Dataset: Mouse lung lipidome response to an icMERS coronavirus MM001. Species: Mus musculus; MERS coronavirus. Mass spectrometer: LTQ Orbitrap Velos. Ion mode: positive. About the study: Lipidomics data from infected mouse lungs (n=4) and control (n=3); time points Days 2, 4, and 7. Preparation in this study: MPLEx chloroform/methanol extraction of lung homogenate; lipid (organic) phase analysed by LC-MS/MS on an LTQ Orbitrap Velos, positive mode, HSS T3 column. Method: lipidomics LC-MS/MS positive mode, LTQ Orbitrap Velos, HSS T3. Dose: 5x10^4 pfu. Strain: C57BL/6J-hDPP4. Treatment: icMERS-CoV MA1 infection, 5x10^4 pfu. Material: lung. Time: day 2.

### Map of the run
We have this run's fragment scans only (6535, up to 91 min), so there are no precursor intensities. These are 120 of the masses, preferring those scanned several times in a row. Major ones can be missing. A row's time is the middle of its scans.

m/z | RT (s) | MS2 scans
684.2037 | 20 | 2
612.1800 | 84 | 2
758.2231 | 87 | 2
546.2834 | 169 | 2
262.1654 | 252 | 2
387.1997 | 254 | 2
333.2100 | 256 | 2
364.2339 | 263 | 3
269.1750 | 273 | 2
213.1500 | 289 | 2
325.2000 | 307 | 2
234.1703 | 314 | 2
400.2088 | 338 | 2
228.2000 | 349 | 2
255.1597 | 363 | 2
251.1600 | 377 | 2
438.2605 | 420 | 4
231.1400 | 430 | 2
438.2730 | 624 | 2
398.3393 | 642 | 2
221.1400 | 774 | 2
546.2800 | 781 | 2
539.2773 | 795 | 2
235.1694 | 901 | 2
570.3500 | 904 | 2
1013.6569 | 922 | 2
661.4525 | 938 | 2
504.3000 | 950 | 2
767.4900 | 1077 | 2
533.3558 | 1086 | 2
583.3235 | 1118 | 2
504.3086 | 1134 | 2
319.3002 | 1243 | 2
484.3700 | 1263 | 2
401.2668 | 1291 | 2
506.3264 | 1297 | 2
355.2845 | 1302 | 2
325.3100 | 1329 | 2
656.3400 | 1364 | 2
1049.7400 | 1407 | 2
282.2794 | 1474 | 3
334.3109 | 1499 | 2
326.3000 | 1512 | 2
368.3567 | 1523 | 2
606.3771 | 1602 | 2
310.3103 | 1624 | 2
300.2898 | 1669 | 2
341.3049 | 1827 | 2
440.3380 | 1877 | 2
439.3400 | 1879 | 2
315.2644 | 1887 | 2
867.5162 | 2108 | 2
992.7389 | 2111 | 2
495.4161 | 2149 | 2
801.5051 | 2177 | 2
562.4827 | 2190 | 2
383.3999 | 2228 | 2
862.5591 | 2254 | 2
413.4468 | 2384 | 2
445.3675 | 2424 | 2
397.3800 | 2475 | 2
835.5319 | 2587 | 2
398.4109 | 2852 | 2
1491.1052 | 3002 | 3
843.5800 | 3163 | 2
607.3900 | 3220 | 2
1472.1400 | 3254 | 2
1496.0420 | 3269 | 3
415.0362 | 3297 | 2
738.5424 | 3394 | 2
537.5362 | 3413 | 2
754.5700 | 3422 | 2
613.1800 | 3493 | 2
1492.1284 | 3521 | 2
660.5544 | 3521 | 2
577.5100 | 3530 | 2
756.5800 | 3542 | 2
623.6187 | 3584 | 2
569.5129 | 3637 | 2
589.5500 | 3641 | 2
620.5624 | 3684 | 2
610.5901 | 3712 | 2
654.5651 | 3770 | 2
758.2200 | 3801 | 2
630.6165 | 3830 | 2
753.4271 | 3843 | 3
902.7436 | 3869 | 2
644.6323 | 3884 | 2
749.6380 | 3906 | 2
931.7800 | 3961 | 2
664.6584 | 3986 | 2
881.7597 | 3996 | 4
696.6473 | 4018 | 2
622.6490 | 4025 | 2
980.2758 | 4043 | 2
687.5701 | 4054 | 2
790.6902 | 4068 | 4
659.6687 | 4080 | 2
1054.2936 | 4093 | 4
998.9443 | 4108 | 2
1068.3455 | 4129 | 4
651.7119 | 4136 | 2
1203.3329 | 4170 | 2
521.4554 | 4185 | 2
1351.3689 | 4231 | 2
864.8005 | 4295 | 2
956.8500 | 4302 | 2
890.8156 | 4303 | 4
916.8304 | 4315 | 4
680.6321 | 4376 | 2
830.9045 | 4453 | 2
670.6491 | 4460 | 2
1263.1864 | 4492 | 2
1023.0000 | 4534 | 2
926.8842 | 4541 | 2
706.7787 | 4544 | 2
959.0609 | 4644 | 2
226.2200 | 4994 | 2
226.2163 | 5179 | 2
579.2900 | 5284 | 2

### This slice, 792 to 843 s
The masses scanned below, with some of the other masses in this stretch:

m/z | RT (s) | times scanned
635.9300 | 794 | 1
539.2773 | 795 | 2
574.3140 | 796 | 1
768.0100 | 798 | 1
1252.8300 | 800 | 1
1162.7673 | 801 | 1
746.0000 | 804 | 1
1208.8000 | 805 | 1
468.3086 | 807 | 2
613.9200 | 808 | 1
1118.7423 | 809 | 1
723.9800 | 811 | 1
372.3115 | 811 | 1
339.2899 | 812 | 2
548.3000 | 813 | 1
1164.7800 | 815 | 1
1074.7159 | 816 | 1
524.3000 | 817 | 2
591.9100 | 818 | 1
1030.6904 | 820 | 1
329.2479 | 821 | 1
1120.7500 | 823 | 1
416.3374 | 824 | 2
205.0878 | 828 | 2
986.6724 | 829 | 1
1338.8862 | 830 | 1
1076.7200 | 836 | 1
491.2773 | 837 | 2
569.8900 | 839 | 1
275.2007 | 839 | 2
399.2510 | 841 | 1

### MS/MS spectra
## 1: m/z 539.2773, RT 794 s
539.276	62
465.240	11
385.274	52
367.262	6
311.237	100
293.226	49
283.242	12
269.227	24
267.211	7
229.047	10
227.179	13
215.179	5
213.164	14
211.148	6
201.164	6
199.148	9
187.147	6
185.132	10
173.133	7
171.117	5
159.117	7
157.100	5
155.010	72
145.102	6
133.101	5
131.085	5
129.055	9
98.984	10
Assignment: Tentative formulas, best first: C28H44O8P+ 0.10. Low-mass fragments fit 173.133 C13H17+, 171.117 C13H15+, 159.117 C12H15+, 145.102 C11H13+.

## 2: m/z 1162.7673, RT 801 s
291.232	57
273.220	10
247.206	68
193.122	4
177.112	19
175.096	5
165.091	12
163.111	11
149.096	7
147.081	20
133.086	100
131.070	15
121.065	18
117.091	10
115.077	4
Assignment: Tentatively CCCCCCCCCc1ccc(OCCOCCOCCOCCOCCOCCOCCOCCOCCOCCOCCOCCOCCOCCOCCOCCOCCOCCOCCOCCOCCO)cc1 or a related isomer (C57H108O22, [M+NH4]+).
Candidates for C57H108O22 [M+NH4]+, with the chance of each:
CCCCCCCCCc1ccc(OCCOCCOCCOCCOCCOCCOCCOCCOCCOCCOCCOCCOCCOCCOCCOCCOCCOCCOCCOCCOCCO)cc1 (0.43)
something else (0.57)
Peak assignments:
291.232: C19H31O2+
273.220: C19H29O+
247.206: C17H27O+
193.122: C12H17O2+
177.112: C8H17O4+
175.096: C8H15O4+
165.091: C10H13O2+
163.111: C11H15O+
149.096: C10H13O+
147.081: C10H11O+
133.086: C6H13O3+
131.070: C6H11O3+
121.065: C8H9O+
117.091: C6H13O2+
115.077: C6H11O2+

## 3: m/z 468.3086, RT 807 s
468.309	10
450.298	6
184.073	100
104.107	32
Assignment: Fragments are those of a lysophosphatidylcholine. Mass fits LPC 14:0, C22H46NO7P, as [M+H]+. Branching and the place of the chain on the backbone are not determined.
Peak assignments:
468.309: precursor
450.298: C22H45NO6P+
184.073: C5H15NO4P+
104.107: C5H14NO+

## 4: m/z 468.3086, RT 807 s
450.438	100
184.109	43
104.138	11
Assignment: Tentative composition C22H47NO7P+. Much of the strong signal is not assigned to this ion.

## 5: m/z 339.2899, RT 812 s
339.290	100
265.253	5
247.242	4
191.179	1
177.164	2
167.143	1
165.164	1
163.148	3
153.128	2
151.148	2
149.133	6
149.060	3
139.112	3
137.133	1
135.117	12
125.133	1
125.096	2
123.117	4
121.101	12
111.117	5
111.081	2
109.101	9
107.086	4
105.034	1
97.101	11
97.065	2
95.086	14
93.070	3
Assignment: Ion formula C21H39O3+; adduct and structure open.
Peak assignments:
339.290: precursor
265.253: C18H33O+
247.242: C18H31+
191.179: C14H23+
177.164: C13H21+
167.143: C11H19O+
165.164: C12H21+
163.148: C12H19+
153.128: C10H17O+
151.148: C11H19+
149.133: C11H17+
139.112: C9H15O+
137.133: C10H17+
135.117: C10H15+
125.133: C9H17+
125.096: C8H13O+
123.117: C9H15+
121.101: C9H13+
111.117: C8H15+
111.081: C7H11O+
109.101: C8H13+
107.086: C8H11+
105.034: C7H5O+
97.101: C7H13+
97.065: C6H9O+
95.086: C7H11+
93.070: C7H9+

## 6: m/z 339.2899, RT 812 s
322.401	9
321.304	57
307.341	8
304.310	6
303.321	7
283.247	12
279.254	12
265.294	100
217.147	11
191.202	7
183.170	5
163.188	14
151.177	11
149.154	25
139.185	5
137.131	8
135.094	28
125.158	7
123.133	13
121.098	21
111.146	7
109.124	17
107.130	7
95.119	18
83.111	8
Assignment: Ion formula C21H39O3+; adduct and structure open. This scan alone may not settle the call. Much of the strong signal is not assigned to this ion.

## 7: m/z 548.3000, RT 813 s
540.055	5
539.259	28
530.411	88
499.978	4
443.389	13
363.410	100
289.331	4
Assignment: Tentative composition C26H47NO9P+. This scan alone may not settle the call. Much of the strong signal is not assigned to this ion.

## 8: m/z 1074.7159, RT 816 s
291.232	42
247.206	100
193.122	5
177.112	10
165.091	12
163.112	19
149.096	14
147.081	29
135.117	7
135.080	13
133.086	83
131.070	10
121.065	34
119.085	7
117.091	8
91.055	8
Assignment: Tentative composition C53H104NO20+.
Candidates for C53H100O20 [M+NH4]+, with the chance of each:
CCCCCCCCCc1ccc(OCCOCCOCCOCCOCCOCCOCCOCCOCCOCCOCCOCCOCCOCCOCCOCCOCCOCCOCCO)cc1 (0.26)
something else (0.74)
Peak assignments:
291.232: C19H31O2+
247.206: C17H27O+
193.122: C12H17O2+
177.112: C8H17O4+
165.091: C10H13O2+
163.112: C11H15O+
149.096: C10H13O+
147.081: C10H11O+
135.117: C10H15+
135.080: C9H11O+
133.086: C6H13O3+
131.070: C6H11O3+
121.065: C8H9O+
119.085: C9H11+
117.091: C6H13O2+
91.055: C7H7+

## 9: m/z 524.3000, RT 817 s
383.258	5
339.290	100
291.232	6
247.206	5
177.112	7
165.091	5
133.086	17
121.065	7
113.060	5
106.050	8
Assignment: Ion formula C24H47NO9P+; adduct and structure open.
Peak assignments:
383.258: C18H40O6P+
339.290: C21H39O3+
291.232: C19H31O2+
247.206: C17H27O+
177.112: C8H17O4+
165.091: C10H13O2+
133.086: C6H13O3+
121.065: C8H9O+
113.060: C6H9O2+
106.050: C3H8NO3+

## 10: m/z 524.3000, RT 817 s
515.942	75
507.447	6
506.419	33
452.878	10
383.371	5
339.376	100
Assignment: Ion formula C24H47NO9P+; adduct and structure open. This scan alone may not settle the call. Much of the strong signal is not assigned to this ion.

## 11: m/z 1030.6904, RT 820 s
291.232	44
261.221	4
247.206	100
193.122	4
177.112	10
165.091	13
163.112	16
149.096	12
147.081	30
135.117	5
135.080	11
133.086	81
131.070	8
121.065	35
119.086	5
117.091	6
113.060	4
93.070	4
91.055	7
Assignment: Tentative composition C51H100NO19+.
Candidates for C51H96O19 [M+NH4]+, with the chance of each:
CCCCCCCCCc1ccc(OCCOCCOCCOCCOCCOCCOCCOCCOCCOCCOCCOCCOCCOCCOCCOCCOCCOCCO)cc1 (0.39)
something else (0.61)
Peak assignments:
291.232: C19H31O2+
261.221: C18H29O+
247.206: C17H27O+
193.122: C12H17O2+
177.112: C8H17O4+
165.091: C10H13O2+
163.112: C11H15O+
149.096: C10H13O+
147.081: C10H11O+
135.117: C10H15+
135.080: C9H11O+
133.086: C6H13O3+
131.070: C6H11O3+
121.065: C8H9O+
119.086: C9H11+
117.091: C6H13O2+
113.060: C6H9O2+
93.070: C7H9+
91.055: C7H7+

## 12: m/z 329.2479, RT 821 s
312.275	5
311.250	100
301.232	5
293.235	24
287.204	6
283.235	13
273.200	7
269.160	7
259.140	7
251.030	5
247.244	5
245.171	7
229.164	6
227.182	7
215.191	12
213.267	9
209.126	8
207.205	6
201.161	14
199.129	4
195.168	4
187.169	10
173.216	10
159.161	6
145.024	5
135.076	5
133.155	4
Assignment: Ion formula C22H33O2+; adduct and structure open. This scan alone may not settle the call. Much of the strong signal is not assigned to this ion.

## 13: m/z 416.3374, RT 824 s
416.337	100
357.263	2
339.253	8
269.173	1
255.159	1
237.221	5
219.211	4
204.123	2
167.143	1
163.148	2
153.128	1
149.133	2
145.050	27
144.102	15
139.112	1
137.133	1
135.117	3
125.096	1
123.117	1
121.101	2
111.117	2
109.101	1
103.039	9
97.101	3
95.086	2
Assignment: Probably CAR 16:0;O, C23H45NO5, as [M+H]+.
Peak assignments:
416.337: precursor
357.263: C20H37O5+
339.253: C20H35O4+
237.221: C16H29O+
219.211: C16H27+
204.123: C9H18NO4+
167.143: C11H19O+
163.148: C12H19+
153.128: C10H17O+
149.133: C11H17+
145.050: C6H9O4+
144.102: C7H14NO2+
139.112: C9H15O+
137.133: C10H17+
135.117: C10H15+
125.096: C8H13O+
123.117: C9H15+
121.101: C9H13+
111.117: C8H15+
109.101: C8H13+
103.039: C4H7O3+
97.101: C7H13+
95.086: C7H11+

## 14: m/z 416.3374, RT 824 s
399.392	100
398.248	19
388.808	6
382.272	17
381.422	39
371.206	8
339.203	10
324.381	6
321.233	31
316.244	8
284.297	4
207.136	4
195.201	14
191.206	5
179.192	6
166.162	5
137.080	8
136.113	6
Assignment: Tentative composition C23H46NO5+. This scan alone may not settle the call. Much of the strong signal is not assigned to this ion.

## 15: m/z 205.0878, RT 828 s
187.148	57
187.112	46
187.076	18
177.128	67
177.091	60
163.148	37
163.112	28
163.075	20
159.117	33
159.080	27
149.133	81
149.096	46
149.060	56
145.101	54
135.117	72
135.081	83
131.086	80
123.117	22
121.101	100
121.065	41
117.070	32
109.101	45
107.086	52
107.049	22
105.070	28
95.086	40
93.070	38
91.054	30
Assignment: Ion formula C12H13O3+; adduct and structure open.
Peak assignments:
187.076: C12H11O2+
177.091: C11H13O2+
163.075: C10H11O2+
159.080: C11H11O+
149.096: C10H13O+
149.060: C9H9O2+
135.081: C9H11O+
131.086: C10H11+
121.101: C9H13+
121.065: C8H9O+
117.070: C9H9+
107.086: C8H11+
107.049: C7H7O+
105.070: C8H9+
93.070: C7H9+
91.054: C7H7+

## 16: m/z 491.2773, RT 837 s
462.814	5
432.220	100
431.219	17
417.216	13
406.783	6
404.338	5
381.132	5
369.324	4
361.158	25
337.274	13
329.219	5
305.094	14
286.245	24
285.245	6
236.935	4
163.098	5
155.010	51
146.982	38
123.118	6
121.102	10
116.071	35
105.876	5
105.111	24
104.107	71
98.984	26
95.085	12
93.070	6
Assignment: Low-mass fragments fit 123.118 C9H15+, 121.102 C9H13+, 116.071 C5H10NO2+, 104.107 C5H14NO+, 95.085 C7H11+, 93.070 C7H9+. Possible markers: 104.107 (choline).

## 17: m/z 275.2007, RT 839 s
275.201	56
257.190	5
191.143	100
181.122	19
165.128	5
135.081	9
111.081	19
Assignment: Ion C18H27O2+, likely [M+H]+ of C18H26O2; structure open.
Candidates for C18H26O2 [M+H]+, with the chance of each:
CC(=O)C=CC=C(C)C=CC12OC1(C)CCCC2(C)C (0.25)
CC(=O)CCC=C(C)C=CC1C(C)=CC(=O)CC1(C)C (0.03)
CC(=O)C=CCC(C)C=CC1=C(C)C(=O)CCC1(C)C (in silico) (0.03)
something else (0.69)
Peak assignments:
275.201: precursor
257.190: C18H25O+
191.143: C13H19O+
181.122: C11H17O2+
165.128: C11H17O+
135.081: C9H11O+
111.081: C7H11O+

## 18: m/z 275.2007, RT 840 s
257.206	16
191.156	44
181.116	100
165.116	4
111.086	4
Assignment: Ion formula C18H27O2+; adduct and structure open. This scan alone may not settle the call. Much of the strong signal is not assigned to this ion.

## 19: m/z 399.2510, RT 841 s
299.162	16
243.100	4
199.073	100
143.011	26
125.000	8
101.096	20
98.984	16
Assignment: C18H39O7P, [M+H]+: Tri(butoxyethyl)phosphate or an isomer (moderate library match). CCCCOCCOP(=O)(OCCOCCCC)OCCOCCCC.
Peak assignments:
299.162: C12H28O6P+
243.100: C8H20O6P+
199.073: C6H16O5P+
143.011: C2H8O5P+
125.000: C2H6O4P+

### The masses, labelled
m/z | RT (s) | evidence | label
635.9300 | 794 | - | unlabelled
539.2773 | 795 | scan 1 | unlabelled
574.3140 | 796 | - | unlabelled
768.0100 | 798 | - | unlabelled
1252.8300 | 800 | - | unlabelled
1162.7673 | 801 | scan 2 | tentatively CCCCCCCCCc1ccc(OCCOCCOCCOCCOCCOCCOCCOCCOCCOCCOCCOCCOCCOCCOCCOCCOCCOCCOCCOCCOCCO)cc1 or an isomer, C57H108O22 [M+NH4]+, usually a lab contaminant
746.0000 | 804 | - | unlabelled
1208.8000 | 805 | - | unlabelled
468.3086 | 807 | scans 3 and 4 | LPC 14:0, C22H46NO7P [M+H]+
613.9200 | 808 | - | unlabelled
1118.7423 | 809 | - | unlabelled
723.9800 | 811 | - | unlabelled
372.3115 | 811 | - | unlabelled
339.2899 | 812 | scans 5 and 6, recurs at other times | C21H39O3+ (perhaps background, or a peak's tail)
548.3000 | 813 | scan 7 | tentatively C26H47NO9P+ (the spectrum may be mixed)
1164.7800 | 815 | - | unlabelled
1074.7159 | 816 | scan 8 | tentatively C53H104NO20+
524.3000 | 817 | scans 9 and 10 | C24H47NO9P+
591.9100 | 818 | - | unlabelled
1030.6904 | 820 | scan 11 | tentatively C51H100NO19+
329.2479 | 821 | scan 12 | probably C22H33O2+ (the spectrum may be mixed)
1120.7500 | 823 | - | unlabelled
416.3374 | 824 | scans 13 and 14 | likely CAR 16:0;O, C23H45NO5 [M+H]+
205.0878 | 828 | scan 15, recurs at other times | C12H13O3+ (perhaps background, or a peak's tail)
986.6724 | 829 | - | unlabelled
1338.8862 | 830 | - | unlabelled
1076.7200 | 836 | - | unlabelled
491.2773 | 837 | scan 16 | unlabelled
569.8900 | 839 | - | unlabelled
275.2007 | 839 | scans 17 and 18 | probably C18H26O2 [M+H]+
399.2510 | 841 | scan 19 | tentatively Tri(butoxyethyl)phosphate or an isomer, C18H39O7P [M+H]+, usually a lab contaminant